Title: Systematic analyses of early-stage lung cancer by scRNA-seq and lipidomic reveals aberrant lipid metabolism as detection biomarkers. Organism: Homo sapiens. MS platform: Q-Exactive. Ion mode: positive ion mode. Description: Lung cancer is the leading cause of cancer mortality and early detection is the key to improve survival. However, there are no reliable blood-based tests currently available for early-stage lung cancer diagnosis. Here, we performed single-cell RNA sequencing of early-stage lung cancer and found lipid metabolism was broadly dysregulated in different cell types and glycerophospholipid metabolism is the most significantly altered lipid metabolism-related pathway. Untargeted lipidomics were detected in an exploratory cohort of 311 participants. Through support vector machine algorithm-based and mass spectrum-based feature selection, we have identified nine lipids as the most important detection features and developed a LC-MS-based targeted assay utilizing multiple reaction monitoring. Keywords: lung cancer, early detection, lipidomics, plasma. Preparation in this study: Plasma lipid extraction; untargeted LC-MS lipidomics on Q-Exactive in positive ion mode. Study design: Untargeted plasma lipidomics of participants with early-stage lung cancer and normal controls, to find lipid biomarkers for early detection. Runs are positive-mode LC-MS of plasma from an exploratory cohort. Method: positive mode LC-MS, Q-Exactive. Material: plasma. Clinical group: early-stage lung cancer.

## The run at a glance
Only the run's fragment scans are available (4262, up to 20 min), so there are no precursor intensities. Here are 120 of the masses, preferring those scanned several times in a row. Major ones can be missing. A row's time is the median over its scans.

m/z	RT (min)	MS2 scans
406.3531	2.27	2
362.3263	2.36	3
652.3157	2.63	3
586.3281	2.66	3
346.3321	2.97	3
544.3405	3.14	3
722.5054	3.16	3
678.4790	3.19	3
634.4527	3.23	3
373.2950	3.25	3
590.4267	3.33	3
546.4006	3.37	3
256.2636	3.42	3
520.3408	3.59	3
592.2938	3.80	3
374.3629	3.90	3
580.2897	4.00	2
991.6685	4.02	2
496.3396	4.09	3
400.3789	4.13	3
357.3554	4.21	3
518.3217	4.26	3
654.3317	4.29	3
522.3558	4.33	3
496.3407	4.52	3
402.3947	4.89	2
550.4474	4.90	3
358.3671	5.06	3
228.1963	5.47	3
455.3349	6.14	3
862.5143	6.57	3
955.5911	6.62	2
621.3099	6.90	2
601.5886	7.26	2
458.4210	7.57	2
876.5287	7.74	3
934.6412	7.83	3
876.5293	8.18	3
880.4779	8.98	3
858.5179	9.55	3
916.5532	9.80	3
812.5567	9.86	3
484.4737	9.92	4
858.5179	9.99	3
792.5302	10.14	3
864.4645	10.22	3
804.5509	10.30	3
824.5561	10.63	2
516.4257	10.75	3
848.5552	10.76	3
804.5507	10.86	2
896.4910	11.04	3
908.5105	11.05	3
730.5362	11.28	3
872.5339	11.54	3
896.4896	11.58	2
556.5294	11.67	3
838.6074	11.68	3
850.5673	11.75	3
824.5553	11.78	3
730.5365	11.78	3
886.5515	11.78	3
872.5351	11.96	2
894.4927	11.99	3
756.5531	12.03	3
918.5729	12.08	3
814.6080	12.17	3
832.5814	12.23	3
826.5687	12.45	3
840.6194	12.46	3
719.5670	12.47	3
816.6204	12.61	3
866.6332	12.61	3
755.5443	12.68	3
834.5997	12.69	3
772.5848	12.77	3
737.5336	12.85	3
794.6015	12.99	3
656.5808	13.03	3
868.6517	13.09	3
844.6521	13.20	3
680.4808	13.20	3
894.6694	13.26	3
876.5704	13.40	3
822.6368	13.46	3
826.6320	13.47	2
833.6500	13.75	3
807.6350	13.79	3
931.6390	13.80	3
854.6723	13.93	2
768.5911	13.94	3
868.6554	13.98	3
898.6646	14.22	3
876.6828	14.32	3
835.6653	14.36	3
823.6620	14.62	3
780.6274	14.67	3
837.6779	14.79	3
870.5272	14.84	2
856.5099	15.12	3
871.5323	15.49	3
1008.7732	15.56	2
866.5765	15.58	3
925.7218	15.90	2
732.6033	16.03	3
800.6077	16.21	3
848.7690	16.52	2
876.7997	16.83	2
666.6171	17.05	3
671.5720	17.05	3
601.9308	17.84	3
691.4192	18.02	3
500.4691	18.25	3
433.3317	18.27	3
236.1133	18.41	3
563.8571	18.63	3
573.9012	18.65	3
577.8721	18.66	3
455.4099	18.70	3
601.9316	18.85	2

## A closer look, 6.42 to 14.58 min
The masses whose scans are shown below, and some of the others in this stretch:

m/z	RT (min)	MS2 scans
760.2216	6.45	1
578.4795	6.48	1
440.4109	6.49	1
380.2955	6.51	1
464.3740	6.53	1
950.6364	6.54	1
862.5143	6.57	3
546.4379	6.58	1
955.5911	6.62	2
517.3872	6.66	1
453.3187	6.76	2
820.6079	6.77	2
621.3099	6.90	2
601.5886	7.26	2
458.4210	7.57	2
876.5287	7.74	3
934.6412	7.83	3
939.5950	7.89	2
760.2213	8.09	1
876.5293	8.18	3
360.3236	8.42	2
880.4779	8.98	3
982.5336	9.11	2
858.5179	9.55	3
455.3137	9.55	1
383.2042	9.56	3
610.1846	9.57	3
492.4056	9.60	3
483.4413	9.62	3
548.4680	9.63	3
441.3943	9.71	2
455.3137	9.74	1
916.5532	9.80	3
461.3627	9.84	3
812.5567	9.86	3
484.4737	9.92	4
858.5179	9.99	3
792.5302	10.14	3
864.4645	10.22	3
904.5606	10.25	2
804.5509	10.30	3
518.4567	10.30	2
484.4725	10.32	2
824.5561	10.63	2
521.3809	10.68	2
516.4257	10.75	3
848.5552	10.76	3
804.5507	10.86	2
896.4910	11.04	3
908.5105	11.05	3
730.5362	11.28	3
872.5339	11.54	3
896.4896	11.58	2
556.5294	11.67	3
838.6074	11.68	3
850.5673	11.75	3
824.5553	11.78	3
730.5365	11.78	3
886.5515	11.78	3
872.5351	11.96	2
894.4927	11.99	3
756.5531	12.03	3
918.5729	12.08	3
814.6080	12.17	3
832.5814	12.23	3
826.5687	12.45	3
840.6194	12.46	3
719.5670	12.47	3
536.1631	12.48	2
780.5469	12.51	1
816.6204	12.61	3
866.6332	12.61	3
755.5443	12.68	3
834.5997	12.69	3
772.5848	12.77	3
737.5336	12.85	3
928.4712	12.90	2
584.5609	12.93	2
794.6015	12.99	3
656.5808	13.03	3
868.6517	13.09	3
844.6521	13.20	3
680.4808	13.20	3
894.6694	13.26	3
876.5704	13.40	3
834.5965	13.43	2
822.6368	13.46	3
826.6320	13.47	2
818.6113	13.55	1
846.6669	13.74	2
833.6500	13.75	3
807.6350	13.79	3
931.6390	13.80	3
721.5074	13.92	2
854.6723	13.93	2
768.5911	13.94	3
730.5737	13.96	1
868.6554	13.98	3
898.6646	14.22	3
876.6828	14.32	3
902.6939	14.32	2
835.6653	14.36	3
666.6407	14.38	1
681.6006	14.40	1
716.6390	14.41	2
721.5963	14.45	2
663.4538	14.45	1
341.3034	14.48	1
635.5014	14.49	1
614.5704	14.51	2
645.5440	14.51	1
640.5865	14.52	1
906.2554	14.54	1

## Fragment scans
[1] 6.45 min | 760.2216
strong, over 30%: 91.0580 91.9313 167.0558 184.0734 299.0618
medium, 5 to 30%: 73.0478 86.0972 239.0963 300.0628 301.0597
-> Fragments with one fitting formula: 86.0972 C5H12N+. No confident formula. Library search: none.

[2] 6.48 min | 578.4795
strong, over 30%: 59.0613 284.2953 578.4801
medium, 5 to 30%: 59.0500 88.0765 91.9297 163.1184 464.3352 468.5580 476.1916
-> Fragments with one fitting formula: 88.0765 C4H10NO+, 59.0613 C2H7N2+, 59.0500 C3H7O+. No confident formula. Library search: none.

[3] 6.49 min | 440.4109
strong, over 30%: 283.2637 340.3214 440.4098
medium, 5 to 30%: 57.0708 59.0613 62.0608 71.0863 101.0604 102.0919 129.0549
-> Likely formula C27H53NO3 ([M+H]+, ion C27H54NO3+). A better scan would help confirm this. Estimated probability 0.89.
Chance of each structure for C27H53NO3 [M+H]+: CCCCCCCCCCCCCCCC(=O)OCCN1C(C)(C)CC(O)CC1(C)C (in silico) (0.18); none of these (0.82)
Fragment ions: 440.4098: precursor; 340.3214: C21H42NO2+; 283.2637: C18H35O2+; 129.0549: C6H9O3+; 102.0919: C5H12NO+; 101.0604: C5H9O2+; 71.0863: C5H11+; 62.0608: C2H8NO+; 57.0708: C4H9+

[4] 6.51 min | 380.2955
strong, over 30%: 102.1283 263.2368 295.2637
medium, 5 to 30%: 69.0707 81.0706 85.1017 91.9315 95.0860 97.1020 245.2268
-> Fragments with one fitting formula: 102.1283 C6H16N+, 97.1020 C7H13+, 95.0860 C7H11+, 85.1017 C6H13+, 81.0706 C6H9+, 69.0707 C5H9+. No confident formula. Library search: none.

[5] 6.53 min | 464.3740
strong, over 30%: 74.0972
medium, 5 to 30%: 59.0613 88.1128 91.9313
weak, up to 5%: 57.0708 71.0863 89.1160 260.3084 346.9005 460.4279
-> Tentative composition C28H50NO4+. A better scan would help confirm this. Estimated probability 0.83.
Fragment ions: 88.1128: C5H14N+; 74.0972: C4H12N+

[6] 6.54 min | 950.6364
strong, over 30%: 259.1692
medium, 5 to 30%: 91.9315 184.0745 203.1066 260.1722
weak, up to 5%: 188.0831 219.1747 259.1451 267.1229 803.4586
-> Tentative composition C56H88NO11+. Estimated probability 0.51.
Fragment ions: 259.1692: C17H23O2+; 203.1066: C13H15O2+

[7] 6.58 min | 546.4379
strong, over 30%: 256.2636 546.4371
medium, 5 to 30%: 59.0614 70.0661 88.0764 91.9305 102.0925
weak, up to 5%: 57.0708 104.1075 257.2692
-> Composition C30H60NO7+; not identified further. Estimated probability 0.91. Likely class: Fatty Acyls. A better scan would help confirm this.
Fragment ions: 546.4371: precursor; 256.2636: C16H34NO+; 57.0708: C4H9+

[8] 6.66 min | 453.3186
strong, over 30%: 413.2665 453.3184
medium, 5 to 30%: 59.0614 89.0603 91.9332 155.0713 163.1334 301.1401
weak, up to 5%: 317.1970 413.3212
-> Tentative composition C24H46NaO6+. A better scan would help confirm this. Some main peaks are unassigned, so the spectrum may be mixed.

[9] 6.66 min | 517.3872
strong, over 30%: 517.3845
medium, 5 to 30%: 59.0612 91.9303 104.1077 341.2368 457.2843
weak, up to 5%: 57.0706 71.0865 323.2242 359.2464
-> Fragments with one fitting formula: 104.1077 C5H14NO+, 71.0865 C5H11+, 59.0612 C2H7N2+, 57.0706 C4H9+. Often a marker: 104.1077 (choline); isomers are possible. No confident formula. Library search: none.

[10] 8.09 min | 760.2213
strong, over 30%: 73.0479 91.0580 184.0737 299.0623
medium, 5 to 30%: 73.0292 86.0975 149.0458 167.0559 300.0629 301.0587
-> Fragments with one fitting formula: 86.0975 C5H12N+, 73.0292 C3H5O2+. No confident formula. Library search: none.

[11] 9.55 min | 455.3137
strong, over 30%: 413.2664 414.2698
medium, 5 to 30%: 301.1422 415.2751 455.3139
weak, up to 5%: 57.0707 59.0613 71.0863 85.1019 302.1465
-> Tentative composition C27H44NaO4+. Estimated probability 0.58.
Chance of each structure for C27H44O4 [M+Na]+: 1-O-hexadecyl 2-O-propan-2-yl benzene-1,2-dicarboxylate, CCCCCCCCCCCCCCCCOC(=O)c1ccccc1C(=O)OC(C)C (0.29); none of these (0.71)
Fragment ions: 455.3139: precursor; 413.2664: C24H38NaO4+ (C3H6 lost); 301.1422: C16H22NaO4+

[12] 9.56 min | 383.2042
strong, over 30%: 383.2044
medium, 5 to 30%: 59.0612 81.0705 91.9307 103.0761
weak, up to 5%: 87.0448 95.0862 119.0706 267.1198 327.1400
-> Tentatively Tributyl citrate, CCCCOC(=O)CC(O)(CC(=O)OCCCC)C(=O)OCCCC (C18H32O7, [M+Na]+). A better scan would help confirm this. Estimated probability 0.65.
Chance of each structure for C18H32O7 [M+Na]+: Tributyl citrate, CCCCOC(=O)CC(O)(CC(=O)OCCCC)C(=O)OCCCC (0.65); none of these (0.35)
Fragment ions: 383.2044: precursor; 327.1400: C14H24NaO7+ (C4H8 lost); 267.1198: C12H20NaO5+; 119.0706: C5H11O3+; 103.0761: C5H11O2+; 95.0862: C7H11+; 87.0448: C4H7O2+; 81.0705: C6H9+

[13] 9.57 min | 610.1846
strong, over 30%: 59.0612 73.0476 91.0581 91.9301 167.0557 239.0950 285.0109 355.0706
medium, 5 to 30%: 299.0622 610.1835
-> Likely siloxane background ion. Estimated probability 0.95.

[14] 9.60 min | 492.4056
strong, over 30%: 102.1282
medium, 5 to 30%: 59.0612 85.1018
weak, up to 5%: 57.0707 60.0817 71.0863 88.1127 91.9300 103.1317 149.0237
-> Tentative composition C30H54NO4+. Estimated probability 0.81.
Fragment ions: 85.1018: C6H13+

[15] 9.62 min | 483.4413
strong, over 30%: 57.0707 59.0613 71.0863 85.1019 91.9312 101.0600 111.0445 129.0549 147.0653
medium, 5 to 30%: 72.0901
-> Likely formula C30H58O4 ([M+H]+, ion C30H59O4+). Estimated probability 0.86. Likely class: Fatty Acyls. A better scan would help confirm this.
Chance of each structure for C30H58O4 [M+H]+: bis(10-methylundecyl) hexanedioate, CC(C)CCCCCCCCCOC(=O)CCCCC(=O)OCCCCCCCCCC(C)C (0.09); didodecyl hexanedioate, CCCCCCCCCCCCOC(=O)CCCCC(=O)OCCCCCCCCCCCC (0.07); bis(2-butyloctyl) hexanedioate, CCCCCCC(CCCC)COC(=O)CCCCC(=O)OCC(CCCC)CCCCCC (0.03); bis(2-ethyldecyl) hexanedioate, CCCCCCCCC(CC)COC(=O)CCCCC(=O)OCC(CC)CCCCCCCC (0.03); none of these (0.78)
Fragment ions: 147.0653: C6H11O4+; 129.0549: C6H9O3+; 111.0445: C6H7O2+; 101.0600: C5H9O2+; 85.1019: C6H13+; 71.0863: C5H11+; 57.0707: C4H9+

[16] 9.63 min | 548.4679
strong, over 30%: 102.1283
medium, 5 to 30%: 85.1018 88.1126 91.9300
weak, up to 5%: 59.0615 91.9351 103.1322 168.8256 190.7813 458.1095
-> Fragments with one fitting formula: 102.1283 C6H16N+, 88.1126 C5H14N+, 85.1018 C6H13+. Tentative formulas, best first: C34H62NO4+ 0.68. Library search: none.

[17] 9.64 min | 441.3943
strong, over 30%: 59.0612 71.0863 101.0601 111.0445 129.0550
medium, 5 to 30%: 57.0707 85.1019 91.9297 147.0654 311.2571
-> Likely formula C27H52O4 ([M+H]+, ion C27H53O4+). Estimated probability 0.90. Likely class: Fatty Acyls.
Chance of each structure for C27H52O4 [M+H]+: CCCCCCCCCCCCCOC(=O)CCCCC(=O)OCCCCCCCC (in silico) (0.14); none of these (0.86)
Fragment ions: 311.2571: C19H35O3+; 147.0654: C6H11O4+; 129.0550: C6H9O3+; 111.0445: C6H7O2+; 101.0601: C5H9O2+; 85.1019: C6H13+; 71.0863: C5H11+; 57.0707: C4H9+

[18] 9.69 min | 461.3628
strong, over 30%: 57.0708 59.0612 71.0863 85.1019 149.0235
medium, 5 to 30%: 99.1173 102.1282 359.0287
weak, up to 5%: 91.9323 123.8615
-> Composition C29H49O4+; not identified further. Estimated probability 1.00. Likely class: Benzene and substituted derivatives.
Fragment ions: 149.0235: C8H5O3+; 99.1173: C7H15+; 85.1019: C6H13+; 71.0863: C5H11+; 57.0708: C4H9+

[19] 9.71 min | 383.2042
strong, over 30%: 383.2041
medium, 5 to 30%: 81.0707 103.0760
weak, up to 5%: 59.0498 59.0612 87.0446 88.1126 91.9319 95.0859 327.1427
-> Likely Tributyl citrate, CCCCOC(=O)CC(O)(CC(=O)OCCCC)C(=O)OCCCC (C18H32O7, [M+Na]+). A better scan would help confirm this. Estimated probability 0.72.
Chance of each structure for C18H32O7 [M+Na]+: Tributyl citrate, CCCCOC(=O)CC(O)(CC(=O)OCCCC)C(=O)OCCCC (0.72); none of these (0.28)
Fragment ions: 383.2041: precursor; 327.1427: C14H24NaO7+ (C4H8 lost); 103.0760: C5H11O2+ (piece *C(=O)OCCCC); 95.0859: C7H11+; 87.0446: C4H7O2+; 81.0707: C6H9+; 59.0498: C3H7O+

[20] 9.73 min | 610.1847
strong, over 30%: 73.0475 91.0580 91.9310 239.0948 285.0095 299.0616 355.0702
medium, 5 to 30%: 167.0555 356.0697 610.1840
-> Likely siloxane background ion. Estimated probability 0.95.

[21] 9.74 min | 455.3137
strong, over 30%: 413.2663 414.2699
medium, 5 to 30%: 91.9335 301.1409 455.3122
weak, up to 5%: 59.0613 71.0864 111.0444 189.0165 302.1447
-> Tentative composition C27H44NaO4+. Estimated probability 0.58.
Chance of each structure for C27H44O4 [M+Na]+: 1-O-hexadecyl 2-O-propan-2-yl benzene-1,2-dicarboxylate, CCCCCCCCCCCCCCCCOC(=O)c1ccccc1C(=O)OC(C)C (0.29); none of these (0.71)
Fragment ions: 455.3122: precursor; 413.2663: C24H38NaO4+ (C3H6 lost); 301.1409: C16H22NaO4+

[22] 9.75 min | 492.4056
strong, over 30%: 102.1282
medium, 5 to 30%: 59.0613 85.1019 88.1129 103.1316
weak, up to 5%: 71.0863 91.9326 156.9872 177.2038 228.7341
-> Tentative composition C30H54NO4+. Estimated probability 0.65.
Fragment ions: 102.1282: C6H16N+; 88.1129: C5H14N+; 85.1019: C6H13+

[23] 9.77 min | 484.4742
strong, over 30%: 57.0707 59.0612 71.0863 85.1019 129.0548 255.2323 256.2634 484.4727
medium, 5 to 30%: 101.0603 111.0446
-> Tentative composition C30H62NO3+. A better scan would help confirm this. Estimated probability 0.66.
Fragment ions: 484.4727: precursor; 256.2634: C16H34NO+; 255.2323: C16H31O2+; 129.0548: C6H9O3+; 111.0446: C6H7O2+; 101.0603: C5H9O2+; 85.1019: C6H13+; 71.0863: C5H11+; 57.0707: C4H9+

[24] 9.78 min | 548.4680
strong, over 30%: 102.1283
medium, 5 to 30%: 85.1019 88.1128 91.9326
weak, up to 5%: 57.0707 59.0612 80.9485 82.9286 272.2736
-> Tentative formulas, best first: C34H62NO4+ 0.79. If C34H62NO4+: fragment formulas: 102.1283 C6H16N+, 88.1128 C5H14N+, 85.1019 C6H13+. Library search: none.

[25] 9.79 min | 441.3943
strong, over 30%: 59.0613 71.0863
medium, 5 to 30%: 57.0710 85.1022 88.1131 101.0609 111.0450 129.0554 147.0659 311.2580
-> Likely formula C27H52O4 ([M+H]+, ion C27H53O4+). Estimated probability 0.90. Likely class: Fatty Acyls.
Chance of each structure for C27H52O4 [M+H]+: CCCCCCCCCCCCCOC(=O)CCCCC(=O)OCCCCCCCC (in silico) (0.14); none of these (0.86)
Fragment ions: 311.2580: C19H35O3+; 147.0659: C6H11O4+; 129.0554: C6H9O3+; 111.0450: C6H7O2+; 101.0609: C5H9O2+; 85.1022: C6H13+; 71.0863: C5H11+; 57.0710: C4H9+

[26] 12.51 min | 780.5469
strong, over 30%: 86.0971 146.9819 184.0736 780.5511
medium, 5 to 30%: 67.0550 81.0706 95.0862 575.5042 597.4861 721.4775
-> Likely formula C42H80NO8P ([M+Na]+, ion C42H80NNaO8P+). Estimated probability 0.96. Likely class: Glycerophospholipids.
Fragment ions: 780.5511: precursor; 721.4775: C39H71NaO8P+ (C3H9N lost); 146.9819: C2H5NaO4P+; 95.0862: C7H11+; 86.0971: C5H12N+; 81.0706: C6H9+; 67.0550: C5H7+

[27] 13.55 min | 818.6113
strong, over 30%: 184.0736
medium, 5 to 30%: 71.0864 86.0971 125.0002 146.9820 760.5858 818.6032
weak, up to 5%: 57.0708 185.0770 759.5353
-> Likely formula C48H84NO7P ([M+H]+, ion C48H85NO7P+). Estimated probability 0.88. Likely class: Glycerophospholipids.
Fragment ions: 818.6032: precursor; 184.0736: C5H15NO4P+; 125.0002: C2H6O4P+; 86.0971: C5H12N+; 71.0864: C5H11+; 57.0708: C4H9+

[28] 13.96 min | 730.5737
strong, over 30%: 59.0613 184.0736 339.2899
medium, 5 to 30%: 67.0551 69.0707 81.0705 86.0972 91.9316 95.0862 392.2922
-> Composition C41H81NO7P+; not identified further. Estimated probability 0.99. Likely class: Glycerophospholipids.
Fragment ions: 392.2922: C20H43NO4P+; 339.2899: C21H39O3+; 184.0736: C5H15NO4P+; 95.0862: C7H11+; 86.0972: C5H12N+; 81.0705: C6H9+; 69.0707: C5H9+; 67.0551: C5H7+

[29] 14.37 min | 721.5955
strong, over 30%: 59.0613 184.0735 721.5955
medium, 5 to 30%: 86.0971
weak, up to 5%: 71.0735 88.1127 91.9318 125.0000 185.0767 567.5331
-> Fragments with one fitting formula: 86.0971 C5H12N+, 59.0613 C2H7N2+. No confident formula. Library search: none.

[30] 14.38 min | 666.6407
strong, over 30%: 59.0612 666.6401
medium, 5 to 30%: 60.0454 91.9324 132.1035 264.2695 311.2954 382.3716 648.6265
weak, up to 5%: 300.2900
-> Tentative composition C42H84NO4+. A better scan would help confirm this. Some main peaks are unassigned, so the spectrum may be mixed.

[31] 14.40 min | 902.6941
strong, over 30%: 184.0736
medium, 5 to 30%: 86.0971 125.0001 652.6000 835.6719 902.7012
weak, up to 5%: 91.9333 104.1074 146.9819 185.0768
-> Likely formula C54H96NO7P ([M+H]+, ion C54H97NO7P+). Estimated probability 0.86.
Fragment ions: 902.7012: precursor; 184.0736: C5H15NO4P+; 125.0001: C2H6O4P+; 86.0971: C5H12N+

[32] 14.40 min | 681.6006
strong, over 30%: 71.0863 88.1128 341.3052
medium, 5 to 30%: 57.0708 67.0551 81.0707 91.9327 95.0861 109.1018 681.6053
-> Tentative composition C42H81O6+. A better scan would help confirm this. Estimated probability 0.72.
Fragment ions: 681.6053: precursor; 341.3052: C21H41O3+; 109.1018: C8H13+; 95.0861: C7H11+; 81.0707: C6H9+; 71.0863: C5H11+; 67.0551: C5H7+; 57.0708: C4H9+

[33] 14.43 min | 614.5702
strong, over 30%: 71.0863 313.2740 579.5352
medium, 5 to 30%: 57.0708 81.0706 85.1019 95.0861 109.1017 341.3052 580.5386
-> Level 3: DG 16:0_18:0 | C37H72O5 | [M+NH4]+.
Fragment ions: 579.5352: C37H71O4+ (H2O + NH3 lost); 341.3052: C21H41O3+; 313.2740: C19H37O3+; 109.1017: C8H13+; 95.0861: C7H11+; 85.1019: C6H13+; 81.0706: C6H9+; 71.0863: C5H11+; 57.0708: C4H9+

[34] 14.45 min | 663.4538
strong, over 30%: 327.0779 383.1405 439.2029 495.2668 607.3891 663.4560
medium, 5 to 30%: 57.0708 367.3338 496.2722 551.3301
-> Likely Tris(2,4-di-tert-butylphenyl)phosphate, CC(C)(C)c1ccc(OP(=O)(Oc2ccc(C(C)(C)C)cc2C(C)(C)C)Oc2ccc(C(C)(C)C)cc2C(C)(C)C)c(C(C)(C)C)c1 or a close isomer (C42H63O4P, [M+H]+). Estimated probability 0.77. Likely class: Organic phosphoric acids and derivatives.
Chance of each structure for C42H63O4P [M+H]+: Tris(2,4-di-tert-butylphenyl)phosphate, CC(C)(C)c1ccc(OP(=O)(Oc2ccc(C(C)(C)C)cc2C(C)(C)C)Oc2ccc(C(C)(C)C)cc2C(C)(C)C)c(C(C)(C)C)c1 (0.42); tris(3,5-ditert-butylphenyl) phosphate, CC(C)(C)c1cc(OP(=O)(Oc2cc(C(C)(C)C)cc(C(C)(C)C)c2)Oc2cc(C(C)(C)C)cc(C(C)(C)C)c2)cc(C(C)(C)C)c1 (0.05); tris[2-(2,4,4-trimethylpentan-2-yl)phenyl] phosphate, CC(C)(C)CC(C)(C)c1ccccc1OP(=O)(Oc1ccccc1C(C)(C)CC(C)(C)C)Oc1ccccc1C(C)(C)CC(C)(C)C (0.05); none of these (0.48)
Fragment ions: 663.4560: precursor; 607.3891: C38H56O4P+ (C4H8 lost); 551.3301: C34H48O4P+; 495.2668: C30H40O4P+; 439.2029: C26H32O4P+; 383.1405: C22H24O4P+; 327.0779: C18H16O4P+; 57.0708: C4H9+

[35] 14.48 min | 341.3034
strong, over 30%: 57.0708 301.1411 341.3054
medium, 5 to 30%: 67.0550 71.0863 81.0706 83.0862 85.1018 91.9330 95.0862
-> Tentative composition C21H41O3+. May be an in-source fragment. Estimated probability 0.79.
Fragment ions: 341.3054: precursor; 95.0862: C7H11+; 85.1018: C6H13+; 83.0862: C6H11+; 81.0706: C6H9+; 71.0863: C5H11+; 67.0550: C5H7+; 57.0708: C4H9+

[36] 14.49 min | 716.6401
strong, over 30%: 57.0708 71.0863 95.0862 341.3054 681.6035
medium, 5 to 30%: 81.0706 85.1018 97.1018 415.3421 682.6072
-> Likely formula C42H82O7 ([M+NH4]+, ion C42H86NO7+). Estimated probability 1.00. Likely class: Glycerolipids.
Chance of each structure for C42H82O7 [M+NH4]+: CCCCCCCCCCCCCCCCCC(=O)OCC(O)COCC(O)COC(=O)CCCCCCCCCCCCCCCCC (0.09); CCCCCCCCCCCCCCCCCC(=O)OCC(COCC(O)CO)OC(=O)CCCCCCCCCCCCCCCCC (0.07); CCCCCCCCCCCCCCCCCC(=O)OCC(O)COCC(CO)OC(=O)CCCCCCCCCCCCCCCCC (0.05); CCCCCCCCCCCCCCCCCC(=O)OC(CO)COCC(CO)OC(=O)CCCCCCCCCCCCCCCCC (0.03); none of these (0.76)
Fragment ions: 681.6035: C42H81O6+ (H2O + NH3 lost); 415.3421: C24H47O5+; 341.3054: C21H41O3+; 97.1018: C7H13+; 95.0862: C7H11+; 85.1018: C6H13+; 81.0706: C6H9+; 71.0863: C5H11+; 57.0708: C4H9+

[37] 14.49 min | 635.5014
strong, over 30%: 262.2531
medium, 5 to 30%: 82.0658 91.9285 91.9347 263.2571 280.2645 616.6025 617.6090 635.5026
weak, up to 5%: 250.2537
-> Elutes with scan 33, and the two masses fit one molecule, C37H72O5, as [M+NH4]+ there and [M+K]+ here. So this ion is probably C37H72KO5+.

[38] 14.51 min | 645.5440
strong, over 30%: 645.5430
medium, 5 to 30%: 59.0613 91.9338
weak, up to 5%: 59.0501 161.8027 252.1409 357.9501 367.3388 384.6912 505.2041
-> Composition C39H74NaO5+; not identified further. A better scan would help confirm this.

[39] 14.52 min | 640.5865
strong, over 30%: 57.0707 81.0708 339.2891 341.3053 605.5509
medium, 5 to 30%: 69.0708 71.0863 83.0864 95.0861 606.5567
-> DG 18:0_18:1, C39H74O5, [M+NH4]+; diacylglycerol by its class-specific fragments.
Fragment ions: 605.5509: C39H73O4+ (H2O + NH3 lost); 341.3053: C21H41O3+; 339.2891: C21H39O3+; 95.0861: C7H11+; 83.0864: C6H11+; 81.0708: C6H9+; 71.0863: C5H11+; 69.0708: C5H9+; 57.0707: C4H9+

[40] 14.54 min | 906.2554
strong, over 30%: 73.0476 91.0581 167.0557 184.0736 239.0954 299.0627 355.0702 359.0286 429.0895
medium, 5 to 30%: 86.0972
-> Likely siloxane background ion. Estimated probability 0.95.

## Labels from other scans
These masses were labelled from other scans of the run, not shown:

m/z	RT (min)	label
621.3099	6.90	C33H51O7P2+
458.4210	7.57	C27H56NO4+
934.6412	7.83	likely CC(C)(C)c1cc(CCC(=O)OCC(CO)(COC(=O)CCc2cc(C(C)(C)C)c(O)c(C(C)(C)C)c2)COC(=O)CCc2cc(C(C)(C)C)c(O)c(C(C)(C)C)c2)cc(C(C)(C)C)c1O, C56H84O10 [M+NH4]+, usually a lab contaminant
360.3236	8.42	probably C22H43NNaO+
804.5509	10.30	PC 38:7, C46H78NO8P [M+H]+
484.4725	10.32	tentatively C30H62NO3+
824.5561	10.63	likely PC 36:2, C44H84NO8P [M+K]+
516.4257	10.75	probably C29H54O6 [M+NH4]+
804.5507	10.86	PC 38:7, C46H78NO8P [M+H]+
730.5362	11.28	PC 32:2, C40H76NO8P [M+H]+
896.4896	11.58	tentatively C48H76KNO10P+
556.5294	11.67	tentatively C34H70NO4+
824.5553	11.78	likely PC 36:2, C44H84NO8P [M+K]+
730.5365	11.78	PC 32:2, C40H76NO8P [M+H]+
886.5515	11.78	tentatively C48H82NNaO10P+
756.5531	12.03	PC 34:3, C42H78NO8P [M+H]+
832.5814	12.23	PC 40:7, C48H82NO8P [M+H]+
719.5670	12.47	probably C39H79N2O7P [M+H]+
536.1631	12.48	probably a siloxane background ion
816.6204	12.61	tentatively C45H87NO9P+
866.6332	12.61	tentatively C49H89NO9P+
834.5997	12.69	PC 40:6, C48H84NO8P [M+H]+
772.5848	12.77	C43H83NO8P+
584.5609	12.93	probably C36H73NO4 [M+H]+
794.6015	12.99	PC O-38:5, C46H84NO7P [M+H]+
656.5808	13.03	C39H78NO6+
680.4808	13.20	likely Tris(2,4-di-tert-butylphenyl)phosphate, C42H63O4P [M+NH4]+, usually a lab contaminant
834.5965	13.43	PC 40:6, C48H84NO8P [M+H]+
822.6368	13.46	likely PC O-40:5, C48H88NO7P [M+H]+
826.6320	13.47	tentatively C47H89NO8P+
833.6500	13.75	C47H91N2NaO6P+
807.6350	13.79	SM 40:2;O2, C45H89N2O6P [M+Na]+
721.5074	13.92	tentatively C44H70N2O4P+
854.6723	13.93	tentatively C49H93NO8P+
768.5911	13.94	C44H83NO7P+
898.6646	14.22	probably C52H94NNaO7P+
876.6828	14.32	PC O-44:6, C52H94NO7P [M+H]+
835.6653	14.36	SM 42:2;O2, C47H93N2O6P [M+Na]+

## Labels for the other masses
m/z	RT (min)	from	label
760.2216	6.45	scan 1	unknown
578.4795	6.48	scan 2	unknown
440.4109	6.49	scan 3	probably C27H53NO3 [M+H]+
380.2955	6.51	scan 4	unknown
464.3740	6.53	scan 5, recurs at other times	tentatively C28H50NO4+ (perhaps background, or a peak's tail)
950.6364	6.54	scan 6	tentatively C56H88NO11+
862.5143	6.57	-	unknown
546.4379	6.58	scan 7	probably C30H60NO7+
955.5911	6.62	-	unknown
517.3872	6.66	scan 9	unknown
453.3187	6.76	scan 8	tentatively C24H46NaO6+ (the spectrum may be mixed)
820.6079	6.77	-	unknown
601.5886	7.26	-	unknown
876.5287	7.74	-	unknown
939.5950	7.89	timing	probably [M+Na]+ of the molecule that gives 934.6412 (C56H84O10), usually a lab contaminant
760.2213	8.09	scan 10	unknown
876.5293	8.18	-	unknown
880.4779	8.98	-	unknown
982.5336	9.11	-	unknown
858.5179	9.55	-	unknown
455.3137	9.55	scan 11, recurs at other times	tentatively C27H44NaO4+ (perhaps background, or a peak's tail)
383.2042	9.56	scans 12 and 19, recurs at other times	likely Tributyl citrate, C18H32O7 [M+Na]+, usually a lab contaminant (perhaps background, or a peak's tail)
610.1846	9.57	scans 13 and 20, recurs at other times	probably a siloxane background ion (perhaps background, or a peak's tail)
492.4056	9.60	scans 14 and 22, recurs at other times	tentatively C30H54NO4+ (perhaps background, or a peak's tail)
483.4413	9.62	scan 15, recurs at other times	probably C30H58O4 [M+H]+ (perhaps background, or a peak's tail)
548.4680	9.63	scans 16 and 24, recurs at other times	unknown (perhaps background, or a peak's tail)
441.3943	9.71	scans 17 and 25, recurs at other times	probably C27H52O4 [M+H]+ (perhaps background, or a peak's tail)
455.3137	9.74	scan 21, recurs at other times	tentatively C27H44NaO4+ (perhaps background, or a peak's tail)
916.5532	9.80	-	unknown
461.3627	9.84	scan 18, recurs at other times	C29H49O4+ (perhaps background, or a peak's tail)
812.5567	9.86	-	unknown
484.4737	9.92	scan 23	tentatively C30H62NO3+
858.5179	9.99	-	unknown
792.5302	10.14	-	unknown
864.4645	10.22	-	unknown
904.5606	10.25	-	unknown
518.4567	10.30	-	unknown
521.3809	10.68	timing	probably [M+Na]+ of the molecule that gives 516.4257 (C29H54O6)
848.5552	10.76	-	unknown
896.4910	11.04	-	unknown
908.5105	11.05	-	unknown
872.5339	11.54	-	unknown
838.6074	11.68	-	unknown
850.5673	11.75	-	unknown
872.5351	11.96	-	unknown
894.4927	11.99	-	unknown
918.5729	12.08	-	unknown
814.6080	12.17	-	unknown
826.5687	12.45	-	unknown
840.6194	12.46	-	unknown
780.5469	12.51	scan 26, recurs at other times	probably C42H80NO8P [M+Na]+ (perhaps background, or a peak's tail)
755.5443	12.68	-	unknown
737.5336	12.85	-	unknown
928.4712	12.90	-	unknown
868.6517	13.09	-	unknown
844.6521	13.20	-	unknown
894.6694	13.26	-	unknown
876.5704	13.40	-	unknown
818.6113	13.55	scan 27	probably C48H84NO7P [M+H]+
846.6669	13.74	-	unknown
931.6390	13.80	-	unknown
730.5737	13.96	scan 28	C41H81NO7P+
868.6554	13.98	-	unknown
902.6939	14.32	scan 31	probably C54H96NO7P [M+H]+
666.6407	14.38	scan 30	tentatively C42H84NO4+ (the spectrum may be mixed)
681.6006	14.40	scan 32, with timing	probably [M+H-H2O]+ of the molecule that gives 716.6390 (C42H82O7)
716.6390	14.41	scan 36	probably C42H82O7 [M+NH4]+
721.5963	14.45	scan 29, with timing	probably [M+Na]+ of the molecule that gives 716.6390 (C42H82O7)
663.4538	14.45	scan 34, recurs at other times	likely Tris(2,4-di-tert-butylphenyl)phosphate or an isomer, C42H63O4P [M+H]+, usually a lab contaminant (perhaps background, or a peak's tail)
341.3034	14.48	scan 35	tentatively C21H41O3+
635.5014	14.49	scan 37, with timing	probably [M+K]+ of the molecule that gives 614.5704 (DG 16:0_18:0)
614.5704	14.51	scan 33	DG 16:0_18:0, C37H72O5 [M+NH4]+
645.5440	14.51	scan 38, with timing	probably [M+Na]+ of the molecule that gives 640.5865 (DG 18:0_18:1)
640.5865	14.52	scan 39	DG 18:0_18:1, C39H74O5 [M+NH4]+
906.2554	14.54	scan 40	probably a siloxane background ion

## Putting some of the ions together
- At 7.83 min, 2 masses probably come from one molecule, likely CC(C)(C)c1cc(CCC(=O)OCC(CO)(COC(=O)CCc2cc(C(C)(C)C)c(O)c(C(C)(C)C)c2)COC(=O)CCc2cc(C(C)(C)C)c(O)c(C(C)(C)C)c2)cc(C(C)(C)C)c1O (C56H84O10), usually a lab contaminant: 934.6412 [M+NH4]+ and 939.5950 [M+Na]+.
- At 10.75 min, 2 masses probably come from one molecule, C29H54O6: 516.4257 [M+NH4]+ and 521.3809 [M+Na]+.
- At 14.41 min, 3 masses probably come from one molecule, C42H82O7: 716.6390 [M+NH4]+, 721.5963 [M+Na]+ and 681.6006 [M+H-H2O]+.
- At 14.51 min, 2 masses probably come from one molecule, DG 16:0_18:0 (C37H72O5): 614.5704 [M+NH4]+ and 635.5014 [M+K]+.
- At 14.52 min, 2 masses probably come from one molecule, DG 18:0_18:1 (C39H74O5): 640.5865 [M+NH4]+ and 645.5440 [M+Na]+.